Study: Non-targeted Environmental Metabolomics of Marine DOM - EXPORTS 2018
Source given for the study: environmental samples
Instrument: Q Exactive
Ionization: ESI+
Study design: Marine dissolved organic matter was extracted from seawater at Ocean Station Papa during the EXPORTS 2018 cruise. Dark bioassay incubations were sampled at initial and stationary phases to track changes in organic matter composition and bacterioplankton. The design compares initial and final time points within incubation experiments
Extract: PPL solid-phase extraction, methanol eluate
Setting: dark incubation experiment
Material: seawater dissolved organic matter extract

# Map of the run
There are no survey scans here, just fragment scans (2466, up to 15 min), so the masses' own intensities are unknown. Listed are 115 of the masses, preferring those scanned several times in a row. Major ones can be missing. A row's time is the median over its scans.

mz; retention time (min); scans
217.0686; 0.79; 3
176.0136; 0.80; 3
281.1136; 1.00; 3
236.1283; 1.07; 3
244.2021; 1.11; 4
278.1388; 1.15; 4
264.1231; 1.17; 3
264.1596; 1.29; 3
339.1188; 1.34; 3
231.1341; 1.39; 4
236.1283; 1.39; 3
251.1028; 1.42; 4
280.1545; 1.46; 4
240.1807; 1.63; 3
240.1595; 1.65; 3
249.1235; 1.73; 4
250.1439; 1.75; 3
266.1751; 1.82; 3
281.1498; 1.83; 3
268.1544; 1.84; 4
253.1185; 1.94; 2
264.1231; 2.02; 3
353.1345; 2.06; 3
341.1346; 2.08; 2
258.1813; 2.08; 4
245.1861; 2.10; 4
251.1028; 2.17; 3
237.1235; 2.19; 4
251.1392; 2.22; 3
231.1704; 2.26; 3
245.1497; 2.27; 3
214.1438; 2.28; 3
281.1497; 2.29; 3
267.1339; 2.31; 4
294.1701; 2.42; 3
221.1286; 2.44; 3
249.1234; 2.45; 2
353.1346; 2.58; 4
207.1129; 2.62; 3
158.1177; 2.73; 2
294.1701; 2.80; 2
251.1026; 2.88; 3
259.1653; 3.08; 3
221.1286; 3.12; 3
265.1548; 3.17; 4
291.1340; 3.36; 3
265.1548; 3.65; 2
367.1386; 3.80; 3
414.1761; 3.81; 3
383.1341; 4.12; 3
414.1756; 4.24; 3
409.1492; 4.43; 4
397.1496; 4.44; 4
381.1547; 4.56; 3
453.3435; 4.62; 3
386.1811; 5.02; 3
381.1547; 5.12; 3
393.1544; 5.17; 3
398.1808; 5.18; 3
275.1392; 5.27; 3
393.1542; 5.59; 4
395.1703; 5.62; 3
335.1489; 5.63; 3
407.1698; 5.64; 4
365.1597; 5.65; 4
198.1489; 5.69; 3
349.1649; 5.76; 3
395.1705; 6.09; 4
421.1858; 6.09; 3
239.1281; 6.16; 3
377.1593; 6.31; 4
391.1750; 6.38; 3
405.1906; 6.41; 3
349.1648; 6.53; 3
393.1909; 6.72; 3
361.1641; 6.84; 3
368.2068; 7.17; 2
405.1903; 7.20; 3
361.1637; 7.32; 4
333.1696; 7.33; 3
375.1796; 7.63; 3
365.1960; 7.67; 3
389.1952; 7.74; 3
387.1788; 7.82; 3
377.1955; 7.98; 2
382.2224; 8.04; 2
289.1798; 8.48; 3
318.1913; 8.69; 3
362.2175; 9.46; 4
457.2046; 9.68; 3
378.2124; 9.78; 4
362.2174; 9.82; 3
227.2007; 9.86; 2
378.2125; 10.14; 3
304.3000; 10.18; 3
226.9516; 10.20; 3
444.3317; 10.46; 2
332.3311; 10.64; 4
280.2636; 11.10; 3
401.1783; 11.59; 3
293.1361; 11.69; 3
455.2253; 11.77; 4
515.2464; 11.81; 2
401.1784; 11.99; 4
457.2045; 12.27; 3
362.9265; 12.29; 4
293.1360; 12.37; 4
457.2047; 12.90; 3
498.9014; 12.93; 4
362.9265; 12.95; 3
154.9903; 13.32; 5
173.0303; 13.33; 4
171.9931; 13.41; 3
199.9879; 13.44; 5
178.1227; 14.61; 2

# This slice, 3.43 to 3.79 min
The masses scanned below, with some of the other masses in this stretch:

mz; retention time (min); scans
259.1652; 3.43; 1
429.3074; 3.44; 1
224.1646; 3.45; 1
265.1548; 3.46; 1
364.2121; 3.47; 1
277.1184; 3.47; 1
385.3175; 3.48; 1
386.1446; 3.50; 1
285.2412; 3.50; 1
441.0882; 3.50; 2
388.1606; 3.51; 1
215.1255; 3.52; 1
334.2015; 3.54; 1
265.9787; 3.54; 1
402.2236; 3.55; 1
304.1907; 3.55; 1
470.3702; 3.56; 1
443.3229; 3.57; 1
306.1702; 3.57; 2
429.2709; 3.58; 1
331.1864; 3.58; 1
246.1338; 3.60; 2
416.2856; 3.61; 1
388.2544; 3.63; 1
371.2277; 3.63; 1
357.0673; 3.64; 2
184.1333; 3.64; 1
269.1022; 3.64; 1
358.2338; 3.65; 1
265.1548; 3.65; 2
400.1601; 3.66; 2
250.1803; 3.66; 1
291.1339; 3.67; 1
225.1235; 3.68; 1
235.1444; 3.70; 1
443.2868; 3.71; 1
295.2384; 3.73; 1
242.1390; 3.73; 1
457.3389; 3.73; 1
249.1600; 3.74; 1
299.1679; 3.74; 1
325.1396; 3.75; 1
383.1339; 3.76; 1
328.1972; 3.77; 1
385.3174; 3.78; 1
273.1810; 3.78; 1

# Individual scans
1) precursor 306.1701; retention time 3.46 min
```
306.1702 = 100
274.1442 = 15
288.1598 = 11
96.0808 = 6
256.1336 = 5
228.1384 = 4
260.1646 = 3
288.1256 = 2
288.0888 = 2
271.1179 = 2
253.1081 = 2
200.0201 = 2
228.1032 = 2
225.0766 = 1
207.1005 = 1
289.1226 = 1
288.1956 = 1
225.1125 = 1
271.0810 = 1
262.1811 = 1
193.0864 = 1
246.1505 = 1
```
C17H24NO4+; most likely C17H23NO4 as [M+H]+. No structure assigned.
Peak formulas, by exact mass: 96.0808 = C6H10N+; 193.0864 = C11H13O3+ (loss of C6H11NO); 225.1125 = C12H17O4+ (loss of C5H7N); 228.1384 = C15H18NO+ (loss of C2H6O3); 256.1336 = C16H18NO2+; 260.1646 = C16H22NO2+ (loss of CH2O2); 262.1811 = C16H24NO2+ (loss of CO2); 274.1442 = C16H20NO3+ (loss of CH4O); 288.1598 = C17H22NO3+ (loss of H2O); 306.1702 = C17H24NO4+ precursor

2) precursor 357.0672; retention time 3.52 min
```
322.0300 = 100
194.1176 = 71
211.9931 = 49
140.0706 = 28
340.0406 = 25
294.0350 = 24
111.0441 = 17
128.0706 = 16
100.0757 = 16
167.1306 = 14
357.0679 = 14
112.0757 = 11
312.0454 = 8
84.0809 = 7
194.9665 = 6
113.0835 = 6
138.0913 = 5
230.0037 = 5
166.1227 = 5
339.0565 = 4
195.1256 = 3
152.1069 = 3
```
Mass differences fit NH3 to 340.0406, H2O + NH3 to 322.0300. Tentative formulas, best first: C15H18ClN2O4S+ 0.53; C14H18N2O5PS+ 0.45. If right, neutral C15H17ClN2O4S, [M+H]+. Assuming C15H18ClN2O4S+: assigned product ions: 340.0406 C15H15ClNO4S+, 322.0300 C15H13ClNO3S+, 312.0454 C14H15ClNO3S+, 294.0350 C14H13ClNO2S+, 230.0037 C9H9ClNO2S+, 211.9931 C9H7ClNOS+, 194.9665 C9H4ClOS+, 194.1176 C11H16NO2+, 166.1227 C10H16NO+, 140.0706 C7H10NO2+, 138.0913 C8H12NO+, 128.0706 C6H10NO2+, 112.0757 C6H10NO+, 111.0441 C6H7O2+, 100.0757 C5H10NO+, 84.0809 C5H10N+. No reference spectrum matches.

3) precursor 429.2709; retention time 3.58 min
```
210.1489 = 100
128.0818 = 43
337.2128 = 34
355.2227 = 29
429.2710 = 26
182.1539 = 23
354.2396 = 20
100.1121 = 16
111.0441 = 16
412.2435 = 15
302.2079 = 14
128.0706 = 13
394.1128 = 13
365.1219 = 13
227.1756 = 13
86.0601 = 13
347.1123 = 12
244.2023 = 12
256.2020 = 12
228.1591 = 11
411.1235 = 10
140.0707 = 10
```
Ion formula probably C20H37N4O6+.
Peak formulas, by exact mass: 86.0601 = C4H8NO+; 100.1121 = C6H14N+; 111.0441 = C6H7O2+; 128.0706 = C6H10NO2+; 128.0818 = C5H10N3O+; 140.0707 = C7H10NO2+; 182.1539 = C11H20NO+; 210.1489 = C12H20NO2+; 227.1756 = C12H23N2O2+; 228.1591 = C12H22NO3+; 244.2023 = C12H26N3O2+ (loss of C8H11NO4); 256.2020 = C13H26N3O2+ (loss of C7H11NO4); 302.2079 = C14H28N3O4+ (loss of C6H9NO2); 337.2128 = C18H29N2O4+ (loss of C2H8N2O2); 354.2396 = C18H32N3O4+ (loss of C2H5NO2); 355.2227 = C18H31N2O5+ (loss of C2H6N2O); 412.2435 = C20H34N3O6+ (loss of NH3); 429.2710 = C20H37N4O6+ precursor

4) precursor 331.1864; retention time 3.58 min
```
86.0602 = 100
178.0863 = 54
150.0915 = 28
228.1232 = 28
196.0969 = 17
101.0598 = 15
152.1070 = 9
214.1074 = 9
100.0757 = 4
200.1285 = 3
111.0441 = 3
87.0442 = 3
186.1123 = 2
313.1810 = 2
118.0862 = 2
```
C15H27N2O6+; most likely C15H26N2O6 as [M+H]+. No structure assigned. Likely class: Carboxylic acids and derivatives.
Peak formulas, by exact mass: 86.0602 = C4H8NO+; 100.0757 = C5H10NO+; 101.0598 = C5H9O2+; 150.0915 = C9H12NO+ (loss of C6H15NO5); 152.1070 = C9H14NO+ (loss of C6H13NO5); 178.0863 = C10H12NO2+; 196.0969 = C10H14NO3+ (loss of C5H13NO3); 214.1074 = C10H16NO4+ (loss of C5H11NO2); 228.1232 = C11H18NO4+ (loss of C4H9NO2)
Candidates for C15H26N2O6 [M+H]+, with the chance of each: 10% O=C(O)CCCNC(=O)CCCCCC(=O)NCCCC(=O)O; 90% none of these

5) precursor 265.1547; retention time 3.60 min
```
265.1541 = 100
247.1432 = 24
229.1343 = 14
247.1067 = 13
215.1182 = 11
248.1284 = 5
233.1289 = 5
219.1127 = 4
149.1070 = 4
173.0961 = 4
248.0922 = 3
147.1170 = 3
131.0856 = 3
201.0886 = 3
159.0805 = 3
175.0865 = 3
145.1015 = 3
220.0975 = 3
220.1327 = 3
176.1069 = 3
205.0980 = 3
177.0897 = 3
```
The ion is C14H21N2O3+.
Peak formulas, by exact mass: 131.0856 = C10H11+ (loss of C4H10N2O3); 145.1015 = C11H13+ (loss of C3H8N2O3); 147.1170 = C11H15+ (loss of C3H6N2O3); 149.1070 = C9H13N2+ (loss of C5H8O3); 159.0805 = C11H11O+ (loss of C3H10N2O2); 173.0961 = C12H13O+ (loss of C2H8N2O2); 175.0865 = C10H11N2O+ (loss of C4H10O2); 176.1069 = C11H14NO+ (loss of C3H7NO2); 205.0980 = C11H13N2O2+ (loss of C3H8O); 215.1182 = C13H15N2O+; 219.1127 = C12H15N2O2+ (loss of C2H6O); 220.0975 = C12H14NO3+ (loss of C2H7N); 220.1327 = C13H18NO2+ (loss of CH3NO); 229.1343 = C14H17N2O+ (loss of 2 H2O); 233.1289 = C13H17N2O2+ (loss of CH4O); 247.1432 = C14H19N2O2+ (loss of H2O); 248.1284 = C14H18NO3+ (loss of NH3); 265.1541 = C14H21N2O3+ precursor

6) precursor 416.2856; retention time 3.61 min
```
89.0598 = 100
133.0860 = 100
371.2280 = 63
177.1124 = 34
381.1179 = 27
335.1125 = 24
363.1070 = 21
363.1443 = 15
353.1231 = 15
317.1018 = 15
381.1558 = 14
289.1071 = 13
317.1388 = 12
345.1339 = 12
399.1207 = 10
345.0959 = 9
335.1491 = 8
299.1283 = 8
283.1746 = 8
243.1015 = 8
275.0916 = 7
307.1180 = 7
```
C18H42NO9+; most likely C18H38O9 as [M+NH4]+. No structure assigned. Likely class: Organooxygen compounds.
Peak formulas, by exact mass: 89.0598 = C4H9O2+; 133.0860 = C6H13O3+; 177.1124 = C8H17O4+; 283.1746 = C12H27O7+ (loss of C6H15NO2); 371.2280 = C16H35O9+ (loss of C2H7N)

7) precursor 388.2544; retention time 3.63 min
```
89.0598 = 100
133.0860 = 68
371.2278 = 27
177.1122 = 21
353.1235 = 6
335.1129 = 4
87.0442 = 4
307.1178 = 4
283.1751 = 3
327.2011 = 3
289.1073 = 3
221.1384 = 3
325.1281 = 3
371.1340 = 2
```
Likely Octaethylene glycol, OCCOCCOCCOCCOCCOCCOCCOCCO or a close isomer (C16H34O9, [M+NH4]+). Likely class: Organooxygen compounds.
Peak formulas, by exact mass: 87.0442 = C4H7O2+; 89.0598 = C4H9O2+; 133.0860 = C6H13O3+; 177.1122 = C8H17O4+; 371.2278 = C16H35O9+ (loss of NH3)
Candidates for C16H34O9 [M+NH4]+, with the chance of each: 48% Octaethylene glycol, OCCOCCOCCOCCOCCOCCOCCOCCO; 52% none of these

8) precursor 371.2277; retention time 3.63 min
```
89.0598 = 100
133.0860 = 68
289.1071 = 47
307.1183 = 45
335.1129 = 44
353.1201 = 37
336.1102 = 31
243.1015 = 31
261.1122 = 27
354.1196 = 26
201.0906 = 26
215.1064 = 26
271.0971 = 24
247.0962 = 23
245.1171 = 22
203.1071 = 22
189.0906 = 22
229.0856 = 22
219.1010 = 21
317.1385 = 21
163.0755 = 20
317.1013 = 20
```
Elutes with scan 7, and together they fit one molecule, C16H34O9, as [M+NH4]+ there and [M+H]+ here. Tentatively Octaethylene glycol, OCCOCCOCCOCCOCCOCCOCCOCCO (C16H34O9, [M+H]+). Some main peaks are unassigned, so the spectrum may be mixed.

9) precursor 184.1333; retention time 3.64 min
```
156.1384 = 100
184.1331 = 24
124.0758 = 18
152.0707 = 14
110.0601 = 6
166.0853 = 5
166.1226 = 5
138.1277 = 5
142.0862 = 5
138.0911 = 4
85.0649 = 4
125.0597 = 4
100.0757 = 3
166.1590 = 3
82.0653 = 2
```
The ion is C10H18NO2+.
Peak formulas, by exact mass: 110.0601 = C6H8NO+ (loss of C4H10O); 124.0758 = C7H10NO+ (loss of C3H8O); 138.0911 = C8H12NO+ (loss of C2H6O); 138.1277 = C9H16N+ (loss of CH2O2); 142.0862 = C7H12NO2+ (loss of C3H6); 156.1384 = C9H18NO+ (loss of CO); 166.1226 = C10H16NO+ (loss of H2O); 184.1331 = C10H18NO2+ precursor

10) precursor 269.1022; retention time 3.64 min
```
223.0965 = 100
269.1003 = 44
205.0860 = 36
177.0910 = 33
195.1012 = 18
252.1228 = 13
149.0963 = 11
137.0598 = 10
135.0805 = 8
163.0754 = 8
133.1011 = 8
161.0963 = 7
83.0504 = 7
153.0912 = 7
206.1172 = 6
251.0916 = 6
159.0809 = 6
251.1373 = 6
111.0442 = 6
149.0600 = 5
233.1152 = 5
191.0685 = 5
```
C13H17O6+; most likely C13H16O6 as [M+H]+. No structure assigned.
Peak formulas, by exact mass: 111.0442 = C6H7O2+ (loss of C7H10O4); 133.1011 = C10H13+ (loss of C3H4O6); 135.0805 = C9H11O+ (loss of C4H6O5); 137.0598 = C8H9O2+ (loss of C5H8O4); 149.0600 = C9H9O2+ (loss of C4H8O4); 149.0963 = C10H13O+ (loss of C3H4O5); 153.0912 = C9H13O2+ (loss of C4H4O4); 159.0809 = C11H11O+ (loss of C2H6O5); 161.0963 = C11H13O+ (loss of C2H4O5); 163.0754 = C10H11O2+ (loss of C3H6O4); 177.0910 = C11H13O2+ (loss of C2H4O4); 195.1012 = C11H15O3+ (loss of C2H2O3); 205.0860 = C12H13O3+ (loss of CH2O2 + H2O); 223.0965 = C12H15O4+ (loss of CH2O2); 251.0916 = C13H15O5+ (loss of H2O); 269.1003 = C13H17O6+ precursor

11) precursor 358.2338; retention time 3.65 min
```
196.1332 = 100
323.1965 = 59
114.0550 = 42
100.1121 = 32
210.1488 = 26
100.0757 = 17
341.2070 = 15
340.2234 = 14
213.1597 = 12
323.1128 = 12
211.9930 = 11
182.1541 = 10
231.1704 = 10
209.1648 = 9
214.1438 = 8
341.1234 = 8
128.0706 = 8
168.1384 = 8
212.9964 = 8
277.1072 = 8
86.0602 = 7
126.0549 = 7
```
C17H32N3O5+; most likely C17H31N3O5 as [M+H]+. No structure assigned.
Peak formulas, by exact mass: 86.0602 = C4H8NO+; 100.0757 = C5H10NO+; 100.1121 = C6H14N+; 114.0550 = C5H8NO2+; 126.0549 = C6H8NO2+; 128.0706 = C6H10NO2+; 168.1384 = C10H18NO+ (loss of C7H14N2O4); 182.1541 = C11H20NO+ (loss of C6H12N2O4); 196.1332 = C11H18NO2+ (loss of C6H14N2O3); 209.1648 = C12H21N2O+ (loss of C5H11NO4); 210.1488 = C12H20NO2+ (loss of C5H12N2O3); 213.1597 = C11H21N2O2+ (loss of C6H11NO3); 214.1438 = C11H20NO3+ (loss of C6H12N2O2); 231.1704 = C11H23N2O3+ (loss of C6H9NO2); 323.1965 = C17H27N2O4+ (loss of H2O + NH3); 340.2234 = C17H30N3O4+ (loss of H2O); 341.2070 = C17H29N2O5+ (loss of NH3)

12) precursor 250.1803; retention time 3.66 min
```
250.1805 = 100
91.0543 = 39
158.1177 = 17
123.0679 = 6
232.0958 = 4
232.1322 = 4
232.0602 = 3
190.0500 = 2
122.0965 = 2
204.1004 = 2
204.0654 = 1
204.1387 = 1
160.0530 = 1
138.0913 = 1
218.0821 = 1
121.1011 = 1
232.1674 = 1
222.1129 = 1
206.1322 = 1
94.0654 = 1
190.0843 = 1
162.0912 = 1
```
C15H24NO2+; most likely C15H24NO2 as [M]+. No structure assigned.
Peak formulas, by exact mass: 91.0543 = C7H7+ (loss of C8H17NO2); 122.0965 = C8H12N+ (loss of C7H12O2); 158.1177 = C8H16NO2+ (loss of C7H8); 250.1805 = C15H24NO2+ precursor
Candidates, with the chance of each: 21% C[N+](C)(CCCCCC(=O)O)Cc1ccccc1 as [M]+ (in silico); 3% 8-(benzylamino)octanoic acid, O=C(O)CCCCCCCNCc1ccccc1 as [M+H]+; 76% none of these

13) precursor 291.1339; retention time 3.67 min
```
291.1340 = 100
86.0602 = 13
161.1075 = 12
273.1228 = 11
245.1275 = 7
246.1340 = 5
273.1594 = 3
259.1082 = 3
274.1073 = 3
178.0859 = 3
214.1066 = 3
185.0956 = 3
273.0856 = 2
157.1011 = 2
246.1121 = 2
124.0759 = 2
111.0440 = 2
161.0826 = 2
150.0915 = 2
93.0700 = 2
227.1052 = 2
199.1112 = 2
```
The ion is C15H19N2O4+.
Peak formulas, by exact mass: 86.0602 = C4H8NO+; 93.0700 = C7H9+ (loss of C8H10N2O4); 111.0440 = C6H7O2+ (loss of C9H12N2O2); 124.0759 = C7H10NO+ (loss of C8H9NO3); 150.0915 = C9H12NO+ (loss of C6H7NO3); 157.1011 = C12H13+ (loss of C3H6N2O4); 161.0826 = C10H11NO+•; 161.1075 = C10H13N2+ (loss of C5H6O4); 178.0859 = C10H12NO2+ (loss of C5H7NO2); 185.0956 = C13H13O+ (loss of C2H6N2O3); 199.1112 = C14H15O+ (loss of CH4N2O3); 214.1066 = C10H16NO4+ (loss of C5H3N); 246.1121 = C14H16NO3+ (loss of CH3NO); 259.1082 = C14H15N2O3+ (loss of CH4O); 273.1228 = C15H17N2O3+ (loss of H2O); 274.1073 = C15H16NO4+ (loss of NH3); 291.1340 = C15H19N2O4+ precursor

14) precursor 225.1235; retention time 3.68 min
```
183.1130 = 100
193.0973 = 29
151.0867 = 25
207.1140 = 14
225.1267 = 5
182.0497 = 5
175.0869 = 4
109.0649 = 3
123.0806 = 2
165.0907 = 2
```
C11H17N2O3+; most likely C11H16N2O3 as [M+H]+. No structure assigned.
Peak formulas, by exact mass: 151.0867 = C8H11N2O+ (loss of C3H6O2); 175.0869 = C10H11N2O+; 183.1130 = C9H15N2O2+ (loss of C2H2O); 193.0973 = C10H13N2O2+ (loss of CH4O)

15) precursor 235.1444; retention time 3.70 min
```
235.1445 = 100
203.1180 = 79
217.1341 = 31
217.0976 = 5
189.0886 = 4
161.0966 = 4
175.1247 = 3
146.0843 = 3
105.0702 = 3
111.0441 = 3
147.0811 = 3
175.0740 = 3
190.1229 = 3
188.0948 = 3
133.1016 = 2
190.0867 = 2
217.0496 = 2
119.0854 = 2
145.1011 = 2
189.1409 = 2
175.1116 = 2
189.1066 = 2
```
C13H19N2O2+; most likely C13H18N2O2 as [M+H]+. No structure assigned.
Peak formulas, by exact mass: 161.0966 = C11H13O+ (loss of C2H6N2O); 203.1180 = C12H15N2O+ (loss of CH4O); 217.1341 = C13H17N2O+ (loss of H2O); 235.1445 = C13H19N2O2+ precursor

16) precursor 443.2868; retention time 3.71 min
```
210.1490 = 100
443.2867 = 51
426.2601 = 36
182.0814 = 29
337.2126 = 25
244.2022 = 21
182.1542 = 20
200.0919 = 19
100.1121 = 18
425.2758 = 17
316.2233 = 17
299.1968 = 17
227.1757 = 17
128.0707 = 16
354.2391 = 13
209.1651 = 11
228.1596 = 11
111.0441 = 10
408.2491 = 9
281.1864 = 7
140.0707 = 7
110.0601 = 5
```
C21H39N4O6+; most likely C21H38N4O6 as [M+H]+. No structure assigned. Likely class: Carboxylic acids and derivatives.
Peak formulas, by exact mass: 100.1121 = C6H14N+; 110.0601 = C6H8NO+; 111.0441 = C6H7O2+; 128.0707 = C6H10NO2+; 140.0707 = C7H10NO2+; 182.0814 = C9H12NO3+; 182.1542 = C11H20NO+; 200.0919 = C9H14NO4+; 209.1651 = C12H21N2O+; 210.1490 = C12H20NO2+; 227.1757 = C12H23N2O2+; 228.1596 = C12H22NO3+; 244.2022 = C12H26N3O2+ (loss of C9H13NO4); 281.1864 = C15H25N2O3+ (loss of C6H14N2O3); 299.1968 = C15H27N2O4+ (loss of C6H12N2O2); 316.2233 = C15H30N3O4+ (loss of C6H9NO2); 337.2126 = C18H29N2O4+ (loss of C3H10N2O2); 354.2391 = C18H32N3O4+ (loss of C3H7NO2); 408.2491 = C21H34N3O5+ (loss of H2O + NH3); 425.2758 = C21H37N4O5+ (loss of H2O); 426.2601 = C21H36N3O6+ (loss of NH3); 443.2867 = C21H39N4O6+ precursor

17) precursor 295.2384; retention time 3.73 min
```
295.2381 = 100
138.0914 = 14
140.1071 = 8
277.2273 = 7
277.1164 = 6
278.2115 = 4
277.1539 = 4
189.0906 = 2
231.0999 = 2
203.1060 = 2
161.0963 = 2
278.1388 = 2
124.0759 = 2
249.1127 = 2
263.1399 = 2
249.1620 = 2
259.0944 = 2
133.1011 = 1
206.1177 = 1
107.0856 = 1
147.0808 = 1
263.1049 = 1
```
Ion formula probably C17H31N2O2+.
Peak formulas, by exact mass: 107.0856 = C8H11+ (loss of C9H20N2O2); 124.0759 = C7H10NO+ (loss of C10H21NO); 133.1011 = C10H13+ (loss of C7H18N2O2); 138.0914 = C8H12NO+ (loss of C9H19NO); 140.1071 = C8H14NO+ (loss of C9H17NO); 147.0808 = C10H11O+; 161.0963 = C11H13O+; 277.2273 = C17H29N2O+ (loss of H2O); 278.2115 = C17H28NO2+ (loss of NH3); 295.2381 = C17H31N2O2+ precursor

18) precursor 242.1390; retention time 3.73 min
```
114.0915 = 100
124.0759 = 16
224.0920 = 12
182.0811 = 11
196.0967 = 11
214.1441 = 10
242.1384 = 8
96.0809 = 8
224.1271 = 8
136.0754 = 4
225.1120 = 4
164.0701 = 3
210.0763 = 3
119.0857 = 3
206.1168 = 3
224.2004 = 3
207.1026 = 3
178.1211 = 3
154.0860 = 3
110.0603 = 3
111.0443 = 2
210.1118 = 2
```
The ion is C12H20NO4+.
Peak formulas, by exact mass: 96.0809 = C6H10N+ (loss of C6H10O4); 114.0915 = C6H12NO+ (loss of C6H8O3); 124.0759 = C7H10NO+ (loss of C5H10O3); 136.0754 = C8H10NO+ (loss of C4H10O3); 182.0811 = C9H12NO3+ (loss of C3H8O); 196.0967 = C10H14NO3+ (loss of C2H6O); 214.1441 = C11H20NO3+ (loss of CO); 242.1384 = C12H20NO4+ precursor
Candidates, with the chance of each: 17% 6-(5-carboxypentylamino)-6-oxohexanoic acid, O=C(O)CCCCCNC(=O)CCCCC(=O)O as [M+H-H2O]+; 5% 6-(2,7-dioxoazepan-1-yl)hexanoic acid, O=C(O)CCCCCN1C(=O)CCCCC1=O as [M+H]+; 78% none of these

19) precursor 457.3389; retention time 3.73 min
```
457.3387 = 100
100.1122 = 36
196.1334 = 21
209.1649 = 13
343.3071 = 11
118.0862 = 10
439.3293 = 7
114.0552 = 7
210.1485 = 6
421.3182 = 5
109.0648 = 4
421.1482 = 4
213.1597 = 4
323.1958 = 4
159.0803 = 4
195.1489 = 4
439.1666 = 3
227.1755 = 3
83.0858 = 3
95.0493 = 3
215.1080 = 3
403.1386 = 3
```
C23H45N4O5+; most likely C23H44N4O5 as [M+H]+. No structure assigned. This scan alone may not settle the call.
Peak formulas, by exact mass: 83.0858 = C6H11+; 95.0493 = C6H7O+; 100.1122 = C6H14N+; 109.0648 = C7H9O+; 114.0552 = C5H8NO2+; 118.0862 = C5H12NO2+; 159.0803 = C11H11O+; 195.1489 = C11H19N2O+; 196.1334 = C11H18NO2+; 209.1649 = C12H21N2O+; 210.1485 = C12H20NO2+; 213.1597 = C11H21N2O2+; 227.1755 = C12H23N2O2+; 343.3071 = C18H39N4O2+ (loss of C5H6O3); 421.3182 = C23H41N4O3+ (loss of 2 H2O); 439.3293 = C23H43N4O4+ (loss of H2O); 457.3387 = C23H45N4O5+ precursor

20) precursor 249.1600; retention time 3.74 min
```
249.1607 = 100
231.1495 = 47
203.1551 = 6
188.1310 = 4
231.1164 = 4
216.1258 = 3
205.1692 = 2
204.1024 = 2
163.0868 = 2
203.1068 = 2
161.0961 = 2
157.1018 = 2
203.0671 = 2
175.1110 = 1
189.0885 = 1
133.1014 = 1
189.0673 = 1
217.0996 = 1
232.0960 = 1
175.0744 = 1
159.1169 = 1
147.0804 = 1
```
The ion is C14H21N2O2+.
Peak formulas, by exact mass: 161.0961 = C11H13O+ (loss of C3H8N2O); 163.0868 = C9H11N2O+ (loss of C5H10O); 203.1068 = C13H15O2+ (loss of CH6N2); 203.1551 = C13H19N2+ (loss of CH2O2); 204.1024 = C12H14NO2+ (loss of C2H7N); 205.1692 = C13H21N2+ (loss of CO2); 231.1495 = C14H19N2O+ (loss of H2O); 249.1607 = C14H21N2O2+ precursor

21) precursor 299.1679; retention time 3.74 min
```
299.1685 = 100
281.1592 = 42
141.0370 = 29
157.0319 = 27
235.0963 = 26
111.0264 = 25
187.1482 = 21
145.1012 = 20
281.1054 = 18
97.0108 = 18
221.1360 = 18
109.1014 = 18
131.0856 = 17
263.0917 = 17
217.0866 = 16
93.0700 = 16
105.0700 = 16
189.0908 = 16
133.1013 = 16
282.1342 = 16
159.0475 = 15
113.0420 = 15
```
Fragments with one fitting formula: 133.1013 C10H13+, 109.1014 C8H13+, 105.0700 C8H9+, 93.0700 C7H9+. No confident formula. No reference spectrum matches.

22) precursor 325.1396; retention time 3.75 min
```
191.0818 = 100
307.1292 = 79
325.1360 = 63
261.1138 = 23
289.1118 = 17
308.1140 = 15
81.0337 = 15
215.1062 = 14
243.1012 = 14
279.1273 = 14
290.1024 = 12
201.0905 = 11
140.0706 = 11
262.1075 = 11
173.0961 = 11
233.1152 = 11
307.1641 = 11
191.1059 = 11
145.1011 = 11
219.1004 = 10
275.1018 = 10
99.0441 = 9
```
Mass differences fit NH3 to 308.1140, H2O to 307.1292, H2O + NH3 to 290.1024. Tentative formulas, best first: C15H21N2O6+ 0.94. If right, neutral C15H20N2O6, [M+H]+. Assuming C15H21N2O6+: peaks explained: 307.1292 C15H19N2O5+, 290.1024 C15H16NO5+, 275.1018 C14H15N2O4+, 262.1075 C14H16NO4+, 215.1062 C14H15O2+, 201.0905 C13H13O2+, 191.1059 C12H15O2+, 191.0818 C10H11N2O2+, 173.0961 C12H13O+, 145.1011 C11H13+, 140.0706 C7H10NO2+, 99.0441 C5H7O2+, 81.0337 C5H5O+. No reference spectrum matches.

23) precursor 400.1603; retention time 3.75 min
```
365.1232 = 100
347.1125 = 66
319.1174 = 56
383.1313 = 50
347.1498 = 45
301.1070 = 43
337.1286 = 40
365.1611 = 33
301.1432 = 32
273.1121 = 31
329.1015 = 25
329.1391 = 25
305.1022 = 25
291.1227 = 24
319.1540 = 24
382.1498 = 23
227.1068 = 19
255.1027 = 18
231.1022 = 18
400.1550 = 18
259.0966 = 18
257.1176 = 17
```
The ion is C18H26NO9+.
Peak formulas, by exact mass: 227.1068 = C15H15O2+; 231.1022 = C14H15O3+ (loss of C4H11NO6); 257.1176 = C16H17O3+; 259.0966 = C15H15O4+; 273.1121 = C16H17O4+; 291.1227 = C16H19O5+ (loss of C2H7NO4); 301.1070 = C17H17O5+; 305.1022 = C16H17O6+; 319.1174 = C17H19O6+; 329.1015 = C18H17O6+; 337.1286 = C17H21O7+ (loss of CH5NO2); 347.1125 = C18H19O7+ (loss of 2 H2O + NH3); 365.1232 = C18H21O8+ (loss of H2O + NH3); 382.1498 = C18H24NO8+ (loss of H2O)

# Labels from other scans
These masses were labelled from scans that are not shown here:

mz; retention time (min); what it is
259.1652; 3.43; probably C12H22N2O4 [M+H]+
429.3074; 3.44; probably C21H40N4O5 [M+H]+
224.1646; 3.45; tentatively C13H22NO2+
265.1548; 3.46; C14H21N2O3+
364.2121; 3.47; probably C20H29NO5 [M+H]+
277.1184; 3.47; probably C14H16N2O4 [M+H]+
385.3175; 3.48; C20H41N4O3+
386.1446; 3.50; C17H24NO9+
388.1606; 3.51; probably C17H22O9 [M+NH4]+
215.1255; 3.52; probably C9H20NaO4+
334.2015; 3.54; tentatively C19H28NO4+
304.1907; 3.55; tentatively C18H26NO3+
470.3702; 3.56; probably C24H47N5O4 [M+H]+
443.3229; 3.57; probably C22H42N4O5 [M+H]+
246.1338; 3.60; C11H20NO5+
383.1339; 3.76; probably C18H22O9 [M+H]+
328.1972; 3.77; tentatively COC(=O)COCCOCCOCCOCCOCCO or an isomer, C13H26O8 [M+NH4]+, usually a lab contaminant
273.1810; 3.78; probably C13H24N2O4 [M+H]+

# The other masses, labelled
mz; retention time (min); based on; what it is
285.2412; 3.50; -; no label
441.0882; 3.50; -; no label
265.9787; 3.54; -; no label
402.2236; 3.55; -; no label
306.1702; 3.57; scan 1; probably C17H23NO4 [M+H]+
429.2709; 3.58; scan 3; tentatively C20H37N4O6+
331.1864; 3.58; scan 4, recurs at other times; probably C15H26N2O6 [M+H]+ (perhaps background, or a peak's tail)
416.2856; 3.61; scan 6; probably C18H38O9 [M+NH4]+
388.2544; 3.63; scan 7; likely Octaethylene glycol or an isomer, C16H34O9 [M+NH4]+, usually a lab contaminant
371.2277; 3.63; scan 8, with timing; probably [M+H]+ of the molecule that gives 388.2544 (likely Octaethylene glycol or an isomer), usually a lab contaminant
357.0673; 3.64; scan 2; no label
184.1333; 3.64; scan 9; C10H18NO2+
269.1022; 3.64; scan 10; probably C13H16O6 [M+H]+
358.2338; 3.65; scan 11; probably C17H31N3O5 [M+H]+
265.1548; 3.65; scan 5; C14H21N2O3+
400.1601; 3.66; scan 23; C18H26NO9+
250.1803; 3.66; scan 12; probably C15H24NO2 [M]+
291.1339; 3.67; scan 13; C15H19N2O4+
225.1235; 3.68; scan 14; probably C11H16N2O3 [M+H]+
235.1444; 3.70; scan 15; probably C13H18N2O2 [M+H]+
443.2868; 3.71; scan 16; probably C21H38N4O6 [M+H]+
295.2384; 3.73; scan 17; tentatively C17H31N2O2+
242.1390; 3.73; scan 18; C12H20NO4+
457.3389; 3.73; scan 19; probably C23H44N4O5 [M+H]+
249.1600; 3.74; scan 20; C14H21N2O2+
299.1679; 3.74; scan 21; no label
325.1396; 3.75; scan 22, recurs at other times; no label (perhaps background, or a peak's tail)
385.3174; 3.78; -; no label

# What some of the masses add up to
- At 3.63 min, 2 masses probably come from one molecule, likely Octaethylene glycol or an isomer (C16H34O9), usually a lab contaminant: 388.2544 [M+NH4]+ and 371.2277 [M+H]+.